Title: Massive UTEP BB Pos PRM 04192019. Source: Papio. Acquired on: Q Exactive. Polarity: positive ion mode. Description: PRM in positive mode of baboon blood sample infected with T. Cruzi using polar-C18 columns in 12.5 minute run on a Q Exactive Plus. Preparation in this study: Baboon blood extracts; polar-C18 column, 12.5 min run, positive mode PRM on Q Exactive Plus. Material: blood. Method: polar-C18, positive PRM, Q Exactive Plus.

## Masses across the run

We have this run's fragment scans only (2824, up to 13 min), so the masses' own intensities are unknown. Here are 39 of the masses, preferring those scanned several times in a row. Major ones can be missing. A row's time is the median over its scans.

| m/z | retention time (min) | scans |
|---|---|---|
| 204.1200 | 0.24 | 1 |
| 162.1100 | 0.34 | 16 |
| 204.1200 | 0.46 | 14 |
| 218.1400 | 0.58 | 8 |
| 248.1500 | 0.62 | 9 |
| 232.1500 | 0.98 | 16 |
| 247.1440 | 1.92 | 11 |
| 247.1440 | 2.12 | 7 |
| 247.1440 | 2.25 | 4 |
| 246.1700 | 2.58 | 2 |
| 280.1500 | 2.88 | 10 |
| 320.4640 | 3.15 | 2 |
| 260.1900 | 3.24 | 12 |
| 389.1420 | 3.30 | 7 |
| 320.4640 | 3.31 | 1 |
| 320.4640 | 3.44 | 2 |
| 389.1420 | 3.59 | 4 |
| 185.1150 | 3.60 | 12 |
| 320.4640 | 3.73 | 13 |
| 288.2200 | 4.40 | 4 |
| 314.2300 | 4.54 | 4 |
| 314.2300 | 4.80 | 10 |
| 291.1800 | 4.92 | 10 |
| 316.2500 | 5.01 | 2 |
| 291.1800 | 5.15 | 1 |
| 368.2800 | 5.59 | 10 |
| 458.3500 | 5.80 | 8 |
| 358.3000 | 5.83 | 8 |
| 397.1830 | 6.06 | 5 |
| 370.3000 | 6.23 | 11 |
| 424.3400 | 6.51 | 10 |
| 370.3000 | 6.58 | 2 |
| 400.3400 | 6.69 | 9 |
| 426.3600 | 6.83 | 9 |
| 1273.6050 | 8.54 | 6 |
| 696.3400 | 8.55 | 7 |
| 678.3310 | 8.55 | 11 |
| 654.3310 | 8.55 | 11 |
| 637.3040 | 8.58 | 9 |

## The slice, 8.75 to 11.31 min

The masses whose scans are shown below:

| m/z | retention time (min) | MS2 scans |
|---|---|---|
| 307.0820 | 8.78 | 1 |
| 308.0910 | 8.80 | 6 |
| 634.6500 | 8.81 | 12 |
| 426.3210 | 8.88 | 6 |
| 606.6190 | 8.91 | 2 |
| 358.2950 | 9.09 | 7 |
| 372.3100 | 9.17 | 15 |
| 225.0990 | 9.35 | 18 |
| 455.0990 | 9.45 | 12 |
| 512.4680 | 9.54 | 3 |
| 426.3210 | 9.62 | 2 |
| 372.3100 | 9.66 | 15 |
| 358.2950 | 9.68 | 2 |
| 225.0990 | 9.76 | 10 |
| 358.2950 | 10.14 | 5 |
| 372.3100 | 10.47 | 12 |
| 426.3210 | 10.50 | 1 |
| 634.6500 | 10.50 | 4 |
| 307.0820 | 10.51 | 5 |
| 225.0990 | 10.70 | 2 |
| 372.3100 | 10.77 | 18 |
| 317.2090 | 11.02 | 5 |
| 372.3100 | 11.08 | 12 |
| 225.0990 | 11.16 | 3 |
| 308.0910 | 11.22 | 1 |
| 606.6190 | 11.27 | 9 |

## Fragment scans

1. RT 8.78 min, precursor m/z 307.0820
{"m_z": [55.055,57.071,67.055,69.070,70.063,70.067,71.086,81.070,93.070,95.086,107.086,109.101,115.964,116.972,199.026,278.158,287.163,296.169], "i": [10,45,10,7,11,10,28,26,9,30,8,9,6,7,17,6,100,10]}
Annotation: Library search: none. No confident formula. Fragments with one fitting formula: 95.086 C7H11+, 81.070 C6H9+, 71.086 C5H11+, 70.067 C4H8N+, 57.071 C4H9+.

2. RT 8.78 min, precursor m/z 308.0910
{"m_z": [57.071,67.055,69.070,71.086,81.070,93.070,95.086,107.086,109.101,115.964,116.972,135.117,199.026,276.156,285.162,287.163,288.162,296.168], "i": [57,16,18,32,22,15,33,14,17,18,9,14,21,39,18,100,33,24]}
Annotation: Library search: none. No confident formula. Fragments with one fitting formula: 95.086 C7H11+, 81.070 C6H9+, 71.086 C5H11+, 69.070 C5H9+, 57.071 C4H9+.

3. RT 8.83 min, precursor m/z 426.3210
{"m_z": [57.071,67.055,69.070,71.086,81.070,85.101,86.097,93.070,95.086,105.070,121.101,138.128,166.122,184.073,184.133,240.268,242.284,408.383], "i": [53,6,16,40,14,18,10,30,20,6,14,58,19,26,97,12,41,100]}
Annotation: The ion is C24H44NO5+. This scan alone may not settle the call. Estimated probability 0.96.

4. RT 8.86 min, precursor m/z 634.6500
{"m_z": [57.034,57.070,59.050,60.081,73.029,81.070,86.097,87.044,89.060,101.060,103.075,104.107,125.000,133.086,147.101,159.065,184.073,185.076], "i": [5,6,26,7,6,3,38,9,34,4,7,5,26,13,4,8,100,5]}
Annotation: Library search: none. No confident formula. Fragments with one fitting formula: 89.060 C4H9O2+, 87.044 C4H7O2+, 86.097 C5H12N+, 60.081 C3H10N+, 59.050 C3H7O+. Possible markers: 89.060 (polyethylene glycol unit).

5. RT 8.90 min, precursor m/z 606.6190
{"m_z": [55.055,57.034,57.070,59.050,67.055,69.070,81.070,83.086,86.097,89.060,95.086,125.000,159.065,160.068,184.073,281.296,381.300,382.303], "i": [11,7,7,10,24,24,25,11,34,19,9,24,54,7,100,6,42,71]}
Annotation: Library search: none. No confident formula. Fragments with one fitting formula: 89.060 C4H9O2+, 86.097 C5H12N+, 81.070 C6H9+, 69.070 C5H9+, 67.055 C5H7+. Possible markers: 89.060 (polyethylene glycol unit).

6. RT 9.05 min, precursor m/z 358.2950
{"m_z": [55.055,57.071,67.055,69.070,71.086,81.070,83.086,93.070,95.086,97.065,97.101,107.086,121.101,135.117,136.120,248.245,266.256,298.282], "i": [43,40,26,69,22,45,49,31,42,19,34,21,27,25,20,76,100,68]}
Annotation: The ion is C20H40NO4+. This scan alone may not settle the call. Estimated probability 0.91.

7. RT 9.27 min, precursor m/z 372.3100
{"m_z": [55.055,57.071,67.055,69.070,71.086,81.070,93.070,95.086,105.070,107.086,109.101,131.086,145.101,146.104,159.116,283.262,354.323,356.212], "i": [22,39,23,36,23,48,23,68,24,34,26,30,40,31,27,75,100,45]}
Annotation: Fragment formulas: 283.262 C18H35O2+, 145.101 C11H13+, 95.086 C7H11+, 81.070 C6H9+. Ion formula probably C21H42NO4+. Estimated probability 0.78.

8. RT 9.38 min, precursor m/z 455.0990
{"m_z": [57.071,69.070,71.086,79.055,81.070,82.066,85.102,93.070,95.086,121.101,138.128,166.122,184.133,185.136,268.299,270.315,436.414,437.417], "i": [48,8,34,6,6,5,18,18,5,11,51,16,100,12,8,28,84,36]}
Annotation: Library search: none. No confident formula. Fragments with one fitting formula: 93.070 C7H9+, 85.102 C6H13+, 71.086 C5H11+, 69.070 C5H9+, 57.071 C4H9+.

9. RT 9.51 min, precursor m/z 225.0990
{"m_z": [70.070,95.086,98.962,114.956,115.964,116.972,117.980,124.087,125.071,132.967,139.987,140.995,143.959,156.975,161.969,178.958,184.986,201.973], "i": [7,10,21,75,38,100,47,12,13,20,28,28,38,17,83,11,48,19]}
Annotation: Reads as inorganic or metal-containing ion. This scan alone may not settle the call. Estimated probability 0.78.

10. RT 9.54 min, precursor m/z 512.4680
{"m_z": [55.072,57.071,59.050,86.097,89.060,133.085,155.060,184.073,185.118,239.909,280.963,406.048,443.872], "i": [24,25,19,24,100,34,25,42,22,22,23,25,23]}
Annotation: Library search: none. No confident formula. Fragments with one fitting formula: 89.060 C4H9O2+, 86.097 C5H12N+, 59.050 C3H7O+, 57.071 C4H9+. Possible markers: 89.060 (polyethylene glycol unit).

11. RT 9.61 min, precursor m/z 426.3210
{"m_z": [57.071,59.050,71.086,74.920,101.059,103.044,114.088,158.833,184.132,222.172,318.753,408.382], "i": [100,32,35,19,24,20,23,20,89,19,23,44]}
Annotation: Assigned ions: 184.132 C10H18NO2+, 71.086 C5H11+, 59.050 C3H7O+, 57.071 C4H9+. Ion formula probably C24H44NO5+. Estimated probability 0.81.
Candidates, with the chance of each:
  CC(C)(C)C(=O)N1CCC2(CC1)OCC(CCOC(=O)C(C(C)(C)C)C(C)(C)C)O2 as [M+H]+ (14%)
  heptadecyl 3,4,5-trihydroxybenzoate, CCCCCCCCCCCCCCCCCOC(=O)c1cc(O)c(O)c(O)c1 as [M+NH4]+ (5%)
  none of these (81%)

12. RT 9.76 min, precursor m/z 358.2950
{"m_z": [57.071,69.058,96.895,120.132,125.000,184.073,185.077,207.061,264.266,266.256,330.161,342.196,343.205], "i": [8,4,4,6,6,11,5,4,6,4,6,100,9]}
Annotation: Ion formula probably C20H40NO4+. This ion alone may not settle the call.

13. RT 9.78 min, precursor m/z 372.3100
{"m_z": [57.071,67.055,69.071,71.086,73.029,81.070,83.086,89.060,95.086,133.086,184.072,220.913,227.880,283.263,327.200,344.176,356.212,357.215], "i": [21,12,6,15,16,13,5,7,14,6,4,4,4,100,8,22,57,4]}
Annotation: Ion formula probably C21H42NO4+. This scan alone may not settle the call. Estimated probability 0.70.

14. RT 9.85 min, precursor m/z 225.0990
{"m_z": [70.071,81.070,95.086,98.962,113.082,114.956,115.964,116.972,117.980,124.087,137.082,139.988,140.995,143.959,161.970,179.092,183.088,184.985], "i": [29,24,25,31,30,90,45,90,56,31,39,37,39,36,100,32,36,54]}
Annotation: Ion formula probably C9H13N4O3+. The call may need more than this one scan. Some main peaks are unassigned, so the spectrum may be mixed.

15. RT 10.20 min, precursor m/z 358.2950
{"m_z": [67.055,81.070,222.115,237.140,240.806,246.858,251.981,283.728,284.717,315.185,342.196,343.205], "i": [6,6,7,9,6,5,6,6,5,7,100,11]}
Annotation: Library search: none. No confident formula. Fragments with one fitting formula: 81.070 C6H9+, 67.055 C5H7+.

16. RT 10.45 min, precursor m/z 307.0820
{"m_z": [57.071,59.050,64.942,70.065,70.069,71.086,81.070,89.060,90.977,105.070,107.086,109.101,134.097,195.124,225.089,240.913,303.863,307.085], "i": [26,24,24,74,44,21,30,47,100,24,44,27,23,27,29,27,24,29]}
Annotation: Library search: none. No confident formula. Fragments with one fitting formula: 107.086 C8H11+, 89.060 C4H9O2+, 81.070 C6H9+, 70.065 C4H8N+, 57.071 C4H9+. Possible markers: 89.060 (polyethylene glycol unit), 70.065 (proline immonium).

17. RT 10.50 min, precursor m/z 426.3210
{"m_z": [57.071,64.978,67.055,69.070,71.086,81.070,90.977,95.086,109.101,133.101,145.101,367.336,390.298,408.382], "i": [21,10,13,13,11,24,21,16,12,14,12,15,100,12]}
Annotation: Fragments: 390.298 C24H40NO3+, 95.086 C7H11+, 81.070 C6H9+, 57.071 C4H9+. Ion formula probably C24H44NO5+. Estimated probability 0.61.

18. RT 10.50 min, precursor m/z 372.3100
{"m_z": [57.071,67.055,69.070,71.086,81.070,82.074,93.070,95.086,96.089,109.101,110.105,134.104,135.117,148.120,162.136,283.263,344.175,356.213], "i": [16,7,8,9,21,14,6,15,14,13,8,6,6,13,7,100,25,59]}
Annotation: Assigned product ions: 283.263 C18H35O2+, 81.070 C6H9+. Ion formula probably C21H42NO4+. Estimated probability 0.63.

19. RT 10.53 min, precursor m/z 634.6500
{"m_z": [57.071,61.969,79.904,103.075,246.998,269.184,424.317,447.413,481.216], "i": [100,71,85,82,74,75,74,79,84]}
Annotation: Assigned product ions: 103.075 C5H11O2+, 57.071 C4H9+. Ion formula probably C42H84NO2+.

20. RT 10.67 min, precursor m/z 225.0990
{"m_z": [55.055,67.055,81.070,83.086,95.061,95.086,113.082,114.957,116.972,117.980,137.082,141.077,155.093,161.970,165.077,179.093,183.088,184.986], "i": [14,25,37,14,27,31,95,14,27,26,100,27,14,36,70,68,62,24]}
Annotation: C9H13N4O3+; most likely C9H12N4O3 as [M+H]+. No structure assigned. This scan alone may not settle the call. Estimated probability 0.77.

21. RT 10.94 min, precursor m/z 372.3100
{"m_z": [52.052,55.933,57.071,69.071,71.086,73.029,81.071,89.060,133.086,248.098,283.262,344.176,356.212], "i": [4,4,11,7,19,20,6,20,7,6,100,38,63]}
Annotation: Ion formula probably C21H42NO4+. The call may need more than this one scan. Estimated probability 0.66.

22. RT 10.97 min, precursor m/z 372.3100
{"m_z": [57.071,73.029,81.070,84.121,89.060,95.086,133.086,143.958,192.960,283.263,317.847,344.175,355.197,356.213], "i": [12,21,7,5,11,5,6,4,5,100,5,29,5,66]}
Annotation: Ion formula probably C21H42NO4+. The call may need more than this one scan. Estimated probability 0.70.

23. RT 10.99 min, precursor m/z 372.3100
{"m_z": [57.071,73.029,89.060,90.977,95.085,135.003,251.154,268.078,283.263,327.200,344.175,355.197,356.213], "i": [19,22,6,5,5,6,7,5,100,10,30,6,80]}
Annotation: Ion formula probably C21H42NO4+. The call may need more than this one scan. Estimated probability 0.62.

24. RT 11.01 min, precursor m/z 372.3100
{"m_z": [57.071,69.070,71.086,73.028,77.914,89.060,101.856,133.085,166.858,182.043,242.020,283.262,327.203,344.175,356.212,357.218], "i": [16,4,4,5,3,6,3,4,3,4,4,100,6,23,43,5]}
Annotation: Ion formula probably C21H42NO4+. The call may need more than this one scan. Estimated probability 0.61.

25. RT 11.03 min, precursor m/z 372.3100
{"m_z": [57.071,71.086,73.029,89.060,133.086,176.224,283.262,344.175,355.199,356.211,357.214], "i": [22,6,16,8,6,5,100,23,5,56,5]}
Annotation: Ion formula probably C21H42NO4+. The call may need more than this one scan. Estimated probability 0.68.

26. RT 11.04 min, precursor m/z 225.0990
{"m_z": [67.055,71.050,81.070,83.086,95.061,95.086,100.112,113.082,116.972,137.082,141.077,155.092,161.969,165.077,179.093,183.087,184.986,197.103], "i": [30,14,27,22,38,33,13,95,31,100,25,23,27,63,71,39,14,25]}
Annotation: C9H13N4O3+; most likely C9H12N4O3 as [M+H]+. No structure assigned. This scan alone may not settle the call. Estimated probability 0.79.

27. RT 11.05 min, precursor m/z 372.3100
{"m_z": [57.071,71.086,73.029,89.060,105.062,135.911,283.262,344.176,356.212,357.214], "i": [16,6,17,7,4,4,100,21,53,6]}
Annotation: Ion formula probably C21H42NO4+. The call may need more than this one scan. Estimated probability 0.67.

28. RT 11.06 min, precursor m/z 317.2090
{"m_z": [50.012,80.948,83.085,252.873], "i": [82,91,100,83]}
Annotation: Ion formula probably C18H30NaO3+. Estimated probability 0.60.

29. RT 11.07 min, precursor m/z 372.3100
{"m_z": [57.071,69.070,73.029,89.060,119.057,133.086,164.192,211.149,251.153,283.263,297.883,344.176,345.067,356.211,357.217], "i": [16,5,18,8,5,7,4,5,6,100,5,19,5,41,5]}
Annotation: Ion formula probably C21H42NO4+. The call may need more than this one scan. Estimated probability 0.62.

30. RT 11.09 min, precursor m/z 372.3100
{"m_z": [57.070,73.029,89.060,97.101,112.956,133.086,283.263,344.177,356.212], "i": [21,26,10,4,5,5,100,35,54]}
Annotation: Ion formula probably C21H42NO4+. The call may need more than this one scan. Estimated probability 0.58.

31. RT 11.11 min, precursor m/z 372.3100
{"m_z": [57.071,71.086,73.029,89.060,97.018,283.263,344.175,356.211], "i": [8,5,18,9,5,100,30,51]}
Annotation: Ion formula probably C21H42NO4+. The call may need more than this one scan. Estimated probability 0.67.

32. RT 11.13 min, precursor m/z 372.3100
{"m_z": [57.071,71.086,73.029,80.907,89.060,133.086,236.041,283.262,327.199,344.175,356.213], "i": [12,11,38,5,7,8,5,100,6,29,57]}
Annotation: Ion formula probably C21H42NO4+. The call may need more than this one scan. Estimated probability 0.68.

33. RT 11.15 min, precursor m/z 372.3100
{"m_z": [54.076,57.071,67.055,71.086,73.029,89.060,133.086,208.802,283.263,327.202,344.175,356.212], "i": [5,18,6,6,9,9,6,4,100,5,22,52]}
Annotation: Ion formula probably C21H42NO4+. The call may need more than this one scan. Estimated probability 0.70.

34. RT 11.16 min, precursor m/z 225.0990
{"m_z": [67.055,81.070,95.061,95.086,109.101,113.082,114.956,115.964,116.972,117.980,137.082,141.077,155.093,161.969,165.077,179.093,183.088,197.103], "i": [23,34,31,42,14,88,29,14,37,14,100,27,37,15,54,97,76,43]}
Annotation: C9H13N4O3+; most likely C9H12N4O3 as [M+H]+. No structure assigned. This scan alone may not settle the call. Estimated probability 0.79.

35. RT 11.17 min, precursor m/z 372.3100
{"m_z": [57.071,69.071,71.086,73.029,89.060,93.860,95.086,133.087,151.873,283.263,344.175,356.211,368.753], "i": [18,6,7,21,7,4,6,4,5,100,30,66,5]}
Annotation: Ion formula probably C21H42NO4+. The call may need more than this one scan. Estimated probability 0.70.

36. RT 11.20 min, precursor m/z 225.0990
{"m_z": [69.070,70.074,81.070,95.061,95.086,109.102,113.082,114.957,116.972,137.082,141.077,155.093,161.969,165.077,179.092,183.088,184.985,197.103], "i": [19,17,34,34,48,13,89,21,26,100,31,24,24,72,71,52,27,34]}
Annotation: C9H13N4O3+; most likely C9H12N4O3 as [M+H]+. No structure assigned. This scan alone may not settle the call. Estimated probability 0.78.

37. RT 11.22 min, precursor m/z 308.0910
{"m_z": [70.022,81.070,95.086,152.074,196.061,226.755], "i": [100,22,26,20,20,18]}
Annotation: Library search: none. No confident formula. Fragments with one fitting formula: 95.086 C7H11+, 81.070 C6H9+.

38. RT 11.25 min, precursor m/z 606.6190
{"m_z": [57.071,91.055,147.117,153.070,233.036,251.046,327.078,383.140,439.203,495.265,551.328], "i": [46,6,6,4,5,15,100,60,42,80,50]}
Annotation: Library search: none. No confident formula. Fragments with one fitting formula: 91.055 C7H7+, 57.071 C4H9+.

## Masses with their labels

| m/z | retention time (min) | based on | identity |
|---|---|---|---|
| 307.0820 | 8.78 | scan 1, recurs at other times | unlabelled (perhaps background, or a peak's tail) |
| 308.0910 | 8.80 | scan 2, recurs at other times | unlabelled (perhaps background, or a peak's tail) |
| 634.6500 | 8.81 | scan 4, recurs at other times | unlabelled (perhaps background, or a peak's tail) |
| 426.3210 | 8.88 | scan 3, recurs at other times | probably C24H44NO5+ (perhaps background, or a peak's tail) |
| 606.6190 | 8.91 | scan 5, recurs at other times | unlabelled (perhaps background, or a peak's tail) |
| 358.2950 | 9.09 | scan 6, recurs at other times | probably C20H40NO4+ (perhaps background, or a peak's tail) |
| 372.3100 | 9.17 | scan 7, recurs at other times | tentatively C21H42NO4+ (perhaps background, or a peak's tail) |
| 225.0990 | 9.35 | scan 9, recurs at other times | probably an inorganic or metal-containing ion (perhaps background, or a peak's tail) |
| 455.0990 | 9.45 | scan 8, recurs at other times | unlabelled (perhaps background, or a peak's tail) |
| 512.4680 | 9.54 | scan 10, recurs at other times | unlabelled (perhaps background, or a peak's tail) |
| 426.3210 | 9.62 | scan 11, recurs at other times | tentatively C24H44NO5+ (perhaps background, or a peak's tail) |
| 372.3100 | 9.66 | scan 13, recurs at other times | tentatively C21H42NO4+ (perhaps background, or a peak's tail) |
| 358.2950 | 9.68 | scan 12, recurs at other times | tentatively C20H40NO4+ (perhaps background, or a peak's tail) |
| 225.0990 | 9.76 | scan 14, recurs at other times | tentatively C9H13N4O3+ (the spectrum may be mixed) (perhaps background, or a peak's tail) |
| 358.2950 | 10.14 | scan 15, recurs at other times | unlabelled (perhaps background, or a peak's tail) |
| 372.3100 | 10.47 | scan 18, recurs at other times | tentatively C21H42NO4+ (perhaps background, or a peak's tail) |
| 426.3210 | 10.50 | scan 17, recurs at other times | tentatively C24H44NO5+ (perhaps background, or a peak's tail) |
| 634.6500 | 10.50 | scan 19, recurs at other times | tentatively C42H84NO2+ (perhaps background, or a peak's tail) |
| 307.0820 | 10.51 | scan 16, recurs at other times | unlabelled (perhaps background, or a peak's tail) |
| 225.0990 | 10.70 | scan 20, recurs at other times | probably C9H12N4O3 [M+H]+ (perhaps background, or a peak's tail) |
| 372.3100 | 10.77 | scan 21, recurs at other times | tentatively C21H42NO4+ (perhaps background, or a peak's tail) |
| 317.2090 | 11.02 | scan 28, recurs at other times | tentatively C18H30NaO3+ (perhaps background, or a peak's tail) |
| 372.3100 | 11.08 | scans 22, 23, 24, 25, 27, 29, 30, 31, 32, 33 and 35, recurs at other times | tentatively C21H42NO4+ (perhaps background, or a peak's tail) |
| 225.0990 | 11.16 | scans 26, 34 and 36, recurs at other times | probably C9H12N4O3 [M+H]+ (perhaps background, or a peak's tail) |
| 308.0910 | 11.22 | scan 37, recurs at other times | unlabelled (perhaps background, or a peak's tail) |
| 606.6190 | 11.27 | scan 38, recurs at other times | unlabelled (perhaps background, or a peak's tail) |